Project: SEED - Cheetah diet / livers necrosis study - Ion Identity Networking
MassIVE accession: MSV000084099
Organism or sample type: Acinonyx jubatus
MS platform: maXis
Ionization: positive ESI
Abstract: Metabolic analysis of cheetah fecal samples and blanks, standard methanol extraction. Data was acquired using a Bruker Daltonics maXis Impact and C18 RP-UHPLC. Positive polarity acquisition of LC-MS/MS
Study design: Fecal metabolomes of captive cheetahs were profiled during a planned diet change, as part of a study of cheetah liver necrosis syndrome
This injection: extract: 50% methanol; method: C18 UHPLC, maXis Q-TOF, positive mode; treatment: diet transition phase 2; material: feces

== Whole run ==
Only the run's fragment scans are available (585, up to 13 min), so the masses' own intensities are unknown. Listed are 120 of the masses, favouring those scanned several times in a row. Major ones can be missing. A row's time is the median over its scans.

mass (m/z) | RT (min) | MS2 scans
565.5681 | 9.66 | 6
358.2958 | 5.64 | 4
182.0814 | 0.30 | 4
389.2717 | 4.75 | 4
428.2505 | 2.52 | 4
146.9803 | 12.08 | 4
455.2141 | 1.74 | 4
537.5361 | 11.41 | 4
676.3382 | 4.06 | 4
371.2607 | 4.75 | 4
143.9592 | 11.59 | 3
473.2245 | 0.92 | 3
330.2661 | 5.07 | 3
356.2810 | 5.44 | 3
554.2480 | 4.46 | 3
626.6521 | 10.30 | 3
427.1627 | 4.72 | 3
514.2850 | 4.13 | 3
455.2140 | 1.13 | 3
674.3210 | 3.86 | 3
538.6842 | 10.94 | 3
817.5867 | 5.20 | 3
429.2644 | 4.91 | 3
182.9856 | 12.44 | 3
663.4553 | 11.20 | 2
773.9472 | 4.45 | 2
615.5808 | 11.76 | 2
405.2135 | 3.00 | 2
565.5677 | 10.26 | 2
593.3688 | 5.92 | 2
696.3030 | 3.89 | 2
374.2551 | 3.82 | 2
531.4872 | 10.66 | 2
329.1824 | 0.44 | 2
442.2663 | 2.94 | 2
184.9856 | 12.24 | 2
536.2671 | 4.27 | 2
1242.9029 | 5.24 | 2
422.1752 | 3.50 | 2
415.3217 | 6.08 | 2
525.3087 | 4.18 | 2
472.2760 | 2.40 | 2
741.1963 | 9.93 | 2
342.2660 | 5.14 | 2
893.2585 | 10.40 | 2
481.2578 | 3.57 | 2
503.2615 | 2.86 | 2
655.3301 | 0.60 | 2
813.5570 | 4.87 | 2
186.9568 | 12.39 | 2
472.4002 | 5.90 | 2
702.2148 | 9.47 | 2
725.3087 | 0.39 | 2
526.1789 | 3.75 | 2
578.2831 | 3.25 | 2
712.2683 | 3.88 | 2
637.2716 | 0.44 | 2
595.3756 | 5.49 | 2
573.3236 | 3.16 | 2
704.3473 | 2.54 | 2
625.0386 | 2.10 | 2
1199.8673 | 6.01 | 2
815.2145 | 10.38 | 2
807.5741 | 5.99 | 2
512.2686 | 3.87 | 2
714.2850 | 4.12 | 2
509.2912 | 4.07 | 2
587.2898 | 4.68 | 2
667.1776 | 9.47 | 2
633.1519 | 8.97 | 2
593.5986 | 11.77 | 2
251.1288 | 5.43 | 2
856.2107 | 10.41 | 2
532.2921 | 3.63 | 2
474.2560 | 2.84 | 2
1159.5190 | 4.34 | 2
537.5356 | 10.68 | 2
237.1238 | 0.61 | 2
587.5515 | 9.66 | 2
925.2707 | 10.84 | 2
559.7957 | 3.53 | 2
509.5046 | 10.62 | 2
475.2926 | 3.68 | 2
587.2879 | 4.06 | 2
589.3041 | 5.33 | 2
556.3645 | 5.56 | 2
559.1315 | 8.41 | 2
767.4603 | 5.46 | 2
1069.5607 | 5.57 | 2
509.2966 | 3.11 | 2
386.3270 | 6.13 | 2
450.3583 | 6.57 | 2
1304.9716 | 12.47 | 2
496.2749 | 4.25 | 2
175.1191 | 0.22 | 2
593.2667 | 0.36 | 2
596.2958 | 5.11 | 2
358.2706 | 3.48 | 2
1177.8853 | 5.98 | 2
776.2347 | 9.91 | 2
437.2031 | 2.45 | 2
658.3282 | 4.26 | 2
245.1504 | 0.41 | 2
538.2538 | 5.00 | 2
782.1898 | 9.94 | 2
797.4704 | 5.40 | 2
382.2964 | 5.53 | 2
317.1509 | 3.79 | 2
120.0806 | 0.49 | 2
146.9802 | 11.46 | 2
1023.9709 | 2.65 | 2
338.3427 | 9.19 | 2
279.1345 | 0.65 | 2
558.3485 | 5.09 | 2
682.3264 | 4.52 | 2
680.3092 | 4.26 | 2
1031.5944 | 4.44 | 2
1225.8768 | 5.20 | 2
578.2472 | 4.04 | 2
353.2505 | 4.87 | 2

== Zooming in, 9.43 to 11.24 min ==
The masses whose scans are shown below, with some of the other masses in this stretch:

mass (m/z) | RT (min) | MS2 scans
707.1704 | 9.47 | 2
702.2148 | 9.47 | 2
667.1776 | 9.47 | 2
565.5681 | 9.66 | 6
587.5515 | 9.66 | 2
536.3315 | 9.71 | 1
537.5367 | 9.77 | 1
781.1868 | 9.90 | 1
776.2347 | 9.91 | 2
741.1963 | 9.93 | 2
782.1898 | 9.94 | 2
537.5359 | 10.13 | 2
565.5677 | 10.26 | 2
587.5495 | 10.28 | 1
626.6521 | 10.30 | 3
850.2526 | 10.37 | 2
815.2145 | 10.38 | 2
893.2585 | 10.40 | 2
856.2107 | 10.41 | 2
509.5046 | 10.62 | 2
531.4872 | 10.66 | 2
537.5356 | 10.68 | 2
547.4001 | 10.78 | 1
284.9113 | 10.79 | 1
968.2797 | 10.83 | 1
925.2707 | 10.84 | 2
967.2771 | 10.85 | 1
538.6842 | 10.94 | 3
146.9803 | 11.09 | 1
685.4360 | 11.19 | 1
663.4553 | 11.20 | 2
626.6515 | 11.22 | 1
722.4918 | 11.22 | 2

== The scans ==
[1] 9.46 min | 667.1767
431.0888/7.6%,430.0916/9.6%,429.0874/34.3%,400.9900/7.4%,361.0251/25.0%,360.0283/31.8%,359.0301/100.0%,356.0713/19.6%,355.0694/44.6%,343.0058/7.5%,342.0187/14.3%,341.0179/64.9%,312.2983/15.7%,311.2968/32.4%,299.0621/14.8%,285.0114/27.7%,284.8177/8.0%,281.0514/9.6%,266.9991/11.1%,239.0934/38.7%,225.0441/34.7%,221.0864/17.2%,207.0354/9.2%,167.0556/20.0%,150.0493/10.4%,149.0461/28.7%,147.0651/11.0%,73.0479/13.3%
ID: Likely siloxane background ion.

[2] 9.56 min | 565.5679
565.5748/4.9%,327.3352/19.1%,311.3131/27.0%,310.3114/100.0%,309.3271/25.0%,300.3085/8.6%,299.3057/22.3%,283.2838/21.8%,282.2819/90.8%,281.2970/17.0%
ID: [M+H]+ of C36H72N2O2; probably N-[2-(hexadecanoylamino)ethyl]octadecanamide, CCCCCCCCCCCCCCCCCC(=O)NCCNC(=O)CCCCCCCCCCCCCCC or a near isomer.
Fragment ions: 281.2970 C18H37N2+; 282.2819 C18H36NO+; 299.3057 C18H39N2O+; 309.3271 C20H41N2+; 310.3114 C20H40NO+; 327.3352 C20H43N2O+

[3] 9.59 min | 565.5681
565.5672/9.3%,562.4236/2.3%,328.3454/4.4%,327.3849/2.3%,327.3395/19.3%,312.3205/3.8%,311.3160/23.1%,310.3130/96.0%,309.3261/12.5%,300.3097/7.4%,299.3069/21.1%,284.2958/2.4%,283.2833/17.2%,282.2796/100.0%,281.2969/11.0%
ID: [M+H]+ of C36H72N2O2; probably N-[2-(hexadecanoylamino)ethyl]octadecanamide, CCCCCCCCCCCCCCCCCC(=O)NCCNC(=O)CCCCCCCCCCCCCCC or a near isomer. Likely class: Fatty Acyls.
Fragment ions: 281.2969 C18H37N2+; 282.2796 C18H36NO+; 299.3069 C18H39N2O+; 309.3261 C20H41N2+; 310.3130 C20H40NO+; 327.3395 C20H43N2O+; 565.5672 precursor

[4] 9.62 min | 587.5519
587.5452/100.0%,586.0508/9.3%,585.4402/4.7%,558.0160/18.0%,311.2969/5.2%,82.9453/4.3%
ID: Comes out with scan 2, and together they fit one molecule, C36H72N2O2, as [M+H]+ there and [M+Na]+ here. So this ion is probably C36H72N2NaO2+.

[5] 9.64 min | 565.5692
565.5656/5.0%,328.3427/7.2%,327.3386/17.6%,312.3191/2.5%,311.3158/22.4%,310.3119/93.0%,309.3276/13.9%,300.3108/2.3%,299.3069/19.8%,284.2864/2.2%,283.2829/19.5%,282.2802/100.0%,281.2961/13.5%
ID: [M+H]+ of C36H72N2O2; probably N-[2-(hexadecanoylamino)ethyl]octadecanamide, CCCCCCCCCCCCCCCCCC(=O)NCCNC(=O)CCCCCCCCCCCCCCC or a near isomer. Likely class: Fatty Acyls.
Fragment ions: 281.2961 C18H37N2+; 282.2802 C18H36NO+; 299.3069 C18H39N2O+; 309.3276 C20H41N2+; 310.3119 C20H40NO+; 327.3386 C20H43N2O+; 565.5656 precursor

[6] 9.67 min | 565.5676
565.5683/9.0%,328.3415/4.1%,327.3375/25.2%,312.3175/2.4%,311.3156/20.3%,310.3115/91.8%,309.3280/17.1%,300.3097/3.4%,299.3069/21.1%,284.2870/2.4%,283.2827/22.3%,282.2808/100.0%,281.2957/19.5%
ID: [M+H]+ of C36H72N2O2; probably N-[2-(hexadecanoylamino)ethyl]octadecanamide, CCCCCCCCCCCCCCCCCC(=O)NCCNC(=O)CCCCCCCCCCCCCCC or a near isomer.
Fragment ions: 281.2957 C18H37N2+; 282.2808 C18H36NO+; 299.3069 C18H39N2O+; 309.3280 C20H41N2+; 310.3115 C20H40NO+; 327.3375 C20H43N2O+; 565.5683 precursor

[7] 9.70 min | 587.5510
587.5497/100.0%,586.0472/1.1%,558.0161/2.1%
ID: Comes out with scan 2, and the two masses fit one molecule, C36H72N2O2, as [M+H]+ there and [M+Na]+ here. That would make the ion C36H72N2NaO2+.

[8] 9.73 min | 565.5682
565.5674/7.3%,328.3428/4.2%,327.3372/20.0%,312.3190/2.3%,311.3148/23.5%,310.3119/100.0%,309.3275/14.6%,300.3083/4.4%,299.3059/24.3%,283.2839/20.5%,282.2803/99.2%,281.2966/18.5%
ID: [M+H]+ of C36H72N2O2; probably N-[2-(hexadecanoylamino)ethyl]octadecanamide, CCCCCCCCCCCCCCCCCC(=O)NCCNC(=O)CCCCCCCCCCCCCCC or a near isomer. Likely class: Fatty Acyls.
Fragment ions: 281.2966 C18H37N2+; 282.2803 C18H36NO+; 299.3059 C18H39N2O+; 309.3275 C20H41N2+; 310.3119 C20H40NO+; 327.3372 C20H43N2O+; 565.5674 precursor

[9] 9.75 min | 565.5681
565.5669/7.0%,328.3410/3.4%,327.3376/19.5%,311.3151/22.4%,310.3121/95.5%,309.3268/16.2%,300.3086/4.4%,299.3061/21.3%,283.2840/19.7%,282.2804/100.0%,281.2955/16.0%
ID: [M+H]+ of C36H72N2O2; probably N-[2-(hexadecanoylamino)ethyl]octadecanamide, CCCCCCCCCCCCCCCCCC(=O)NCCNC(=O)CCCCCCCCCCCCCCC or a near isomer.
Fragment ions: 281.2955 C18H37N2+; 282.2804 C18H36NO+; 299.3061 C18H39N2O+; 309.3268 C20H41N2+; 310.3121 C20H40NO+; 327.3376 C20H43N2O+; 565.5669 precursor

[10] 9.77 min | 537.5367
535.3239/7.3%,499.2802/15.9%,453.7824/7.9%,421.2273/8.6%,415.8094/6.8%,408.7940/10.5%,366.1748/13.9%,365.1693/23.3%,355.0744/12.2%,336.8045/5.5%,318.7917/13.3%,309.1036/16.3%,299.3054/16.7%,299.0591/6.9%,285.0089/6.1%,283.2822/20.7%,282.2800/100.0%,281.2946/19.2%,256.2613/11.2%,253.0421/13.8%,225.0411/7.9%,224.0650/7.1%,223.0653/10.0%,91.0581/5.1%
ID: Composition C34H69N2O2+; not identified further. This scan alone may not settle the call.

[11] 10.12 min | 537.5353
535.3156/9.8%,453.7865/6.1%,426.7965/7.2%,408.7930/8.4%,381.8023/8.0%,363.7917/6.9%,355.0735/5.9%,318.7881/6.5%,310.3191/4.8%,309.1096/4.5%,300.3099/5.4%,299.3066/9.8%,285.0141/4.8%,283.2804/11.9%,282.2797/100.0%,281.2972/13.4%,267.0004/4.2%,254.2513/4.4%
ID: [M+H]+ of C34H68N2O2; a weak lead is N-[2-(hexadecanoylamino)ethyl]hexadecanamide, CCCCCCCCCCCCCCCC(=O)NCCNC(=O)CCCCCCCCCCCCCCC or something close to it.
Ranked candidates for C34H68N2O2 [M+H]+: N-[2-(hexadecanoylamino)ethyl]hexadecanamide, CCCCCCCCCCCCCCCC(=O)NCCNC(=O)CCCCCCCCCCCCCCC, p=0.41; not listed, p=0.59
Fragment ions: 281.2972 C18H37N2+; 282.2797 C18H36NO+; 299.3066 C18H39N2O+

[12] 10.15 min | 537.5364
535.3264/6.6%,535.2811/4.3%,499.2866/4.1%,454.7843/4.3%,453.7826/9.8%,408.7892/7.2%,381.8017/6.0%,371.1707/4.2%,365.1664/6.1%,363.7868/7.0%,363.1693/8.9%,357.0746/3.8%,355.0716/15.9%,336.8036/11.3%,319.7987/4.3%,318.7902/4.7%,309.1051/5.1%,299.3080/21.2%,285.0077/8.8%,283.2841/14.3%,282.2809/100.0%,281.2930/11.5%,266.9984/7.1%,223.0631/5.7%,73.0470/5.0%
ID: [M+H]+ of C34H68N2O2; probably N-[2-(hexadecanoylamino)ethyl]hexadecanamide, CCCCCCCCCCCCCCCC(=O)NCCNC(=O)CCCCCCCCCCCCCCC or a near isomer.
Fragment ions: 282.2809 C18H36NO+; 299.3080 C18H39N2O+

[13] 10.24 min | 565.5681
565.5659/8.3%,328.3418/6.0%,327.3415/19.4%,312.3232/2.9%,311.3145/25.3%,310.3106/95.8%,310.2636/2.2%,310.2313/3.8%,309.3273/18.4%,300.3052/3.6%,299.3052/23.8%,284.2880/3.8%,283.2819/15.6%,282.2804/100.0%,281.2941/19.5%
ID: [M+H]+ of C36H72N2O2; probably N-[2-(hexadecanoylamino)ethyl]octadecanamide, CCCCCCCCCCCCCCCCCC(=O)NCCNC(=O)CCCCCCCCCCCCCCC or a near isomer.
Fragment ions: 281.2941 C18H37N2+; 282.2804 C18H36NO+; 299.3052 C18H39N2O+; 309.3273 C20H41N2+; 310.3106 C20H40NO+; 565.5659 precursor

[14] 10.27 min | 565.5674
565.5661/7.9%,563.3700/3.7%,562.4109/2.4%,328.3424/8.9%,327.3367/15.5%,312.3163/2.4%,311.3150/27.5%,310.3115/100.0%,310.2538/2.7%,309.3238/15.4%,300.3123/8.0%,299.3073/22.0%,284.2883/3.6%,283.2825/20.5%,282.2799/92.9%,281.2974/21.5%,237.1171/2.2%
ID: [M+H]+ of C36H72N2O2; probably N-[2-(hexadecanoylamino)ethyl]octadecanamide, CCCCCCCCCCCCCCCCCC(=O)NCCNC(=O)CCCCCCCCCCCCCCC or a near isomer. Likely class: Fatty Acyls.
Fragment ions: 281.2974 C18H37N2+; 282.2799 C18H36NO+; 299.3073 C18H39N2O+; 310.3115 C20H40NO+; 327.3367 C20H43N2O+; 565.5661 precursor

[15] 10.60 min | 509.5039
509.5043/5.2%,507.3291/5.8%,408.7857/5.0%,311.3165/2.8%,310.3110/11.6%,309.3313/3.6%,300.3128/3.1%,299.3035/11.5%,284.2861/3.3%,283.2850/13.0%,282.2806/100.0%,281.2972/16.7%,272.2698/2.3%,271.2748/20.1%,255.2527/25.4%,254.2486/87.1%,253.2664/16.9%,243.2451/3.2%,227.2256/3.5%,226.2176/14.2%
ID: [M+H]+ of C32H64N2O2; a weak lead is N-[2-(tetradecanoylamino)ethyl]hexadecanamide, CCCCCCCCCCCCCCCC(=O)NCCNC(=O)CCCCCCCCCCCCC or something close to it.
Fragment ions: 226.2176 C14H28NO+; 253.2664 C16H33N2+; 254.2486 C16H32NO+; 271.2748 C16H35N2O+; 281.2972 C18H37N2+; 282.2806 C18H36NO+; 310.3110 C20H40NO+; 509.5043 precursor

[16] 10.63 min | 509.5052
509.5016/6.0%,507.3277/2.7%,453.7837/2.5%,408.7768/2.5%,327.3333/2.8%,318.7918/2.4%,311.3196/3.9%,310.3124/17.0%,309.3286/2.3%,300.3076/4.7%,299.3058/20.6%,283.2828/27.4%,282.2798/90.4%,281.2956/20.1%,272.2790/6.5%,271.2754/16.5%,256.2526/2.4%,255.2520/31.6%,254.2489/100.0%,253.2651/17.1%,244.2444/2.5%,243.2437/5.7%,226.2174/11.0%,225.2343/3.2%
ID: [M+H]+ of C32H64N2O2; a weak lead is N-[2-(tetradecanoylamino)ethyl]hexadecanamide, CCCCCCCCCCCCCCCC(=O)NCCNC(=O)CCCCCCCCCCCCC or something close to it.
Fragment ions: 226.2174 C14H28NO+; 243.2437 C14H31N2O+; 253.2651 C16H33N2+; 254.2489 C16H32NO+; 271.2754 C16H35N2O+; 281.2956 C18H37N2+; 282.2798 C18H36NO+; 299.3058 C18H39N2O+; 310.3124 C20H40NO+; 509.5016 precursor

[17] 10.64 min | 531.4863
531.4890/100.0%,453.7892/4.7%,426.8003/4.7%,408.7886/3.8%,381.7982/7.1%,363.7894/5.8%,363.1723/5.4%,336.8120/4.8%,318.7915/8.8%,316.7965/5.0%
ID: Comes out with scan 15, and together they fit one molecule, C32H64N2O2, as [M+H]+ there and [M+Na]+ here. That would make the ion C32H64N2NaO2+.

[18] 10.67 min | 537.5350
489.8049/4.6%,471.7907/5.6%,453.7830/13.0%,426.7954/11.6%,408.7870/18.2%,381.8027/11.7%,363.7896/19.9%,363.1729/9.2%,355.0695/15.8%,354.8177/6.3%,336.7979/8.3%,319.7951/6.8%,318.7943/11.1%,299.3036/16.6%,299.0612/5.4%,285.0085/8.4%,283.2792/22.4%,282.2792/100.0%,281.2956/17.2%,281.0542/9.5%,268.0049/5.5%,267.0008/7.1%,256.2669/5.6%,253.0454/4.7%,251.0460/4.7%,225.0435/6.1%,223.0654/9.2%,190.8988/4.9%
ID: [M+H]+ of C34H68N2O2; a weak lead is N-[2-(hexadecanoylamino)ethyl]hexadecanamide, CCCCCCCCCCCCCCCC(=O)NCCNC(=O)CCCCCCCCCCCCCCC or something close to it.

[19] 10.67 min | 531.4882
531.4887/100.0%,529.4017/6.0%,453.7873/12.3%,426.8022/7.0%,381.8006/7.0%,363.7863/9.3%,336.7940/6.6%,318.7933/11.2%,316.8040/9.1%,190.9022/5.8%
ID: Comes out with scan 15, and the two masses fit one molecule, C32H64N2O2, as [M+H]+ there and [M+Na]+ here. That would make the ion C32H64N2NaO2+.

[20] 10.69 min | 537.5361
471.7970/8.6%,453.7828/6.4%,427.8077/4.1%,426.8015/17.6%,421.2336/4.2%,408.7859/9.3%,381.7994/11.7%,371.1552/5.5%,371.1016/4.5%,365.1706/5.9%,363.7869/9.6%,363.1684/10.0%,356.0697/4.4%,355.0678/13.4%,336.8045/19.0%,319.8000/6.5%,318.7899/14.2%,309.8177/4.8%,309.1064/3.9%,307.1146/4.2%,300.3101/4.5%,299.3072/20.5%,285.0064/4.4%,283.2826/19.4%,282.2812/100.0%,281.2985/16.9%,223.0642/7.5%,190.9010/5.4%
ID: [M+H]+ of C34H68N2O2; a weak lead is N-[2-(hexadecanoylamino)ethyl]hexadecanamide, CCCCCCCCCCCCCCCC(=O)NCCNC(=O)CCCCCCCCCCCCCCC or something close to it.
Fragment ions: 282.2812 C18H36NO+; 299.3072 C18H39N2O+

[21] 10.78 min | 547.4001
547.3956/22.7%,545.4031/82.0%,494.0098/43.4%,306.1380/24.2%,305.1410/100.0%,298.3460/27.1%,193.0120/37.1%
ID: C33H55O6+; most likely C33H54O6 as [M+H]+. No structure assigned. Some main peaks are unassigned, so the spectrum may be mixed.

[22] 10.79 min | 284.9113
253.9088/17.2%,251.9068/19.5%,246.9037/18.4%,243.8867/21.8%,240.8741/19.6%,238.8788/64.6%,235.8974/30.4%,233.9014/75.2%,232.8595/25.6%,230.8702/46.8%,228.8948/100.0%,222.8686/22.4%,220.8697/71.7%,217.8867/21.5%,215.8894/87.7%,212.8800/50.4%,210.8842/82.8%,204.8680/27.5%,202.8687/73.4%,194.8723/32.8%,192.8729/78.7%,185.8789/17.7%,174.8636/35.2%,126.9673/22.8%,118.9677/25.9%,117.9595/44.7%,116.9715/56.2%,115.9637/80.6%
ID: Likely inorganic or metal-containing ion.

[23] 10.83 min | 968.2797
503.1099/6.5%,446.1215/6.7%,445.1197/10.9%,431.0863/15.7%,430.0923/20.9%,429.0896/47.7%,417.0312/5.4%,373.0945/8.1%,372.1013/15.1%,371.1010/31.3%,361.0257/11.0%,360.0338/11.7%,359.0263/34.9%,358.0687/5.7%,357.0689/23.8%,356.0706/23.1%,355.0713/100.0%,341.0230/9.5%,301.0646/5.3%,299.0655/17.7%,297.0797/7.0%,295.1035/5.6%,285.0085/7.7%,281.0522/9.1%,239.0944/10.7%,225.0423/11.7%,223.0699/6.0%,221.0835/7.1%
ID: Likely siloxane background ion.

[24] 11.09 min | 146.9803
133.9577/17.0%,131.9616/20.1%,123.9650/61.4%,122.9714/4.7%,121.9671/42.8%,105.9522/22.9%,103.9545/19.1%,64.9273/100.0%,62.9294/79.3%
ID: Likely inorganic or metal-containing ion.

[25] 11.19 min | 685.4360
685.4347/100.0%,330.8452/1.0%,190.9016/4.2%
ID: Composition C42H63NaO4P+; not identified further. This ion alone may not settle the call.

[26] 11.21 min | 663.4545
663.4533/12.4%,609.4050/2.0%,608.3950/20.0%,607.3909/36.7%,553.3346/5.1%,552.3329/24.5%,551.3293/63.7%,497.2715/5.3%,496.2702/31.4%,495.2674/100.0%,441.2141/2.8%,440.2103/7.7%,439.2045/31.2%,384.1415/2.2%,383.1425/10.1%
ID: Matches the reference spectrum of Tris(2,4-di-tert-butylphenyl)phosphate. Formula C42H63O4P, ion [M+H]+, structure CC(C)(C)c1cc(C(C)(C)C)ccc1OP(=O)(Oc1ccc(C(C)(C)C)cc1C(C)(C)C)Oc1ccc(C(C)(C)C)cc1C(C)(C)C.
Fragment ions: 383.1425 C22H24O4P+; 439.2045 C26H32O4P+; 495.2674 C30H40O4P+; 551.3293 C34H48O4P+; 607.3909 C38H56O4P+ (loss of C4H8); 663.4533 precursor

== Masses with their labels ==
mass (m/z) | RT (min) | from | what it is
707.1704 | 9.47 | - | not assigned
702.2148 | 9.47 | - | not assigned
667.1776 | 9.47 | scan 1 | probably a siloxane background ion
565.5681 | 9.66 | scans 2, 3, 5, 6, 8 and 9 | likely N-[2-(hexadecanoylamino)ethyl]octadecanamide or an isomer, C36H72N2O2 [M+H]+, usually a lab contaminant
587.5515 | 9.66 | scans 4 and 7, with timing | probably [M+Na]+ of the molecule that gives 565.5681 (likely N-[2-(hexadecanoylamino)ethyl]octadecanamide or an isomer), usually a lab contaminant
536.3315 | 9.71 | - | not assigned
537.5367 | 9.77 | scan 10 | probably C34H69N2O2+
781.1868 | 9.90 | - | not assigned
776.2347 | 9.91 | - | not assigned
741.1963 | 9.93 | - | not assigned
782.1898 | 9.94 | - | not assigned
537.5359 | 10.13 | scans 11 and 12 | likely N-[2-(hexadecanoylamino)ethyl]hexadecanamide or an isomer, C34H68N2O2 [M+H]+, usually a lab contaminant
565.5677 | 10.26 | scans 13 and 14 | likely N-[2-(hexadecanoylamino)ethyl]octadecanamide or an isomer, C36H72N2O2 [M+H]+, usually a lab contaminant
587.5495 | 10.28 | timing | probably [M+Na]+ of the molecule that gives 565.5677 (likely N-[2-(hexadecanoylamino)ethyl]octadecanamide or an isomer), usually a lab contaminant
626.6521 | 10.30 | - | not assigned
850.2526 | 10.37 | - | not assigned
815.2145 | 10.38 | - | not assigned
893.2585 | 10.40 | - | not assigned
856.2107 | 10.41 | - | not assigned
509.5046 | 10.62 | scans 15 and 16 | tentatively N-[2-(tetradecanoylamino)ethyl]hexadecanamide or an isomer, C32H64N2O2 [M+H]+, usually a lab contaminant
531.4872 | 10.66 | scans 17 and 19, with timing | probably [M+Na]+ of the molecule that gives 509.5046 (C32H64N2O2), usually a lab contaminant
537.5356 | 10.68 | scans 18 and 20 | tentatively N-[2-(hexadecanoylamino)ethyl]hexadecanamide or an isomer, C34H68N2O2 [M+H]+, usually a lab contaminant
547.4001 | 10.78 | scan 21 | probably C33H54O6 [M+H]+ (the spectrum may be mixed)
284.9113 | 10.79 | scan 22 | probably an inorganic or metal-containing ion
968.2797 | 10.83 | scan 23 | probably a siloxane background ion
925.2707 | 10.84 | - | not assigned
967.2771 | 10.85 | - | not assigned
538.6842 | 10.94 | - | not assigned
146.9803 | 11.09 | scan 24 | probably an inorganic or metal-containing ion
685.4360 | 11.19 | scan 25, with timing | probably [M+Na]+ of the molecule that gives 663.4553 (putatively Tris(2,4-di-tert-butylphenyl)phosphate), usually a lab contaminant
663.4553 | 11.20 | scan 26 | putatively Tris(2,4-di-tert-butylphenyl)phosphate, C42H63O4P [M+H]+, usually a lab contaminant
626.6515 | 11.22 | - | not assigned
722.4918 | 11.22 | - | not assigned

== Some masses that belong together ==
- At 9.66 min, 2 masses probably come from one molecule, likely N-[2-(hexadecanoylamino)ethyl]octadecanamide or an isomer (C36H72N2O2), usually a lab contaminant: 565.5681 [M+H]+ and 587.5515 [M+Na]+.
- At 10.26 min, 2 masses probably come from one molecule, likely N-[2-(hexadecanoylamino)ethyl]octadecanamide or an isomer (C36H72N2O2), usually a lab contaminant: 565.5677 [M+H]+ and 587.5495 [M+Na]+.
- At 10.62 min, 2 masses probably come from one molecule, tentatively N-[2-(tetradecanoylamino)ethyl]hexadecanamide or an isomer (C32H64N2O2), usually a lab contaminant: 509.5046 [M+H]+ and 531.4872 [M+Na]+.
- At 11.20 min, 2 masses probably come from one molecule, putatively Tris(2,4-di-tert-butylphenyl)phosphate (C42H63O4P), usually a lab contaminant: 663.4553 [M+H]+ and 685.4360 [M+Na]+.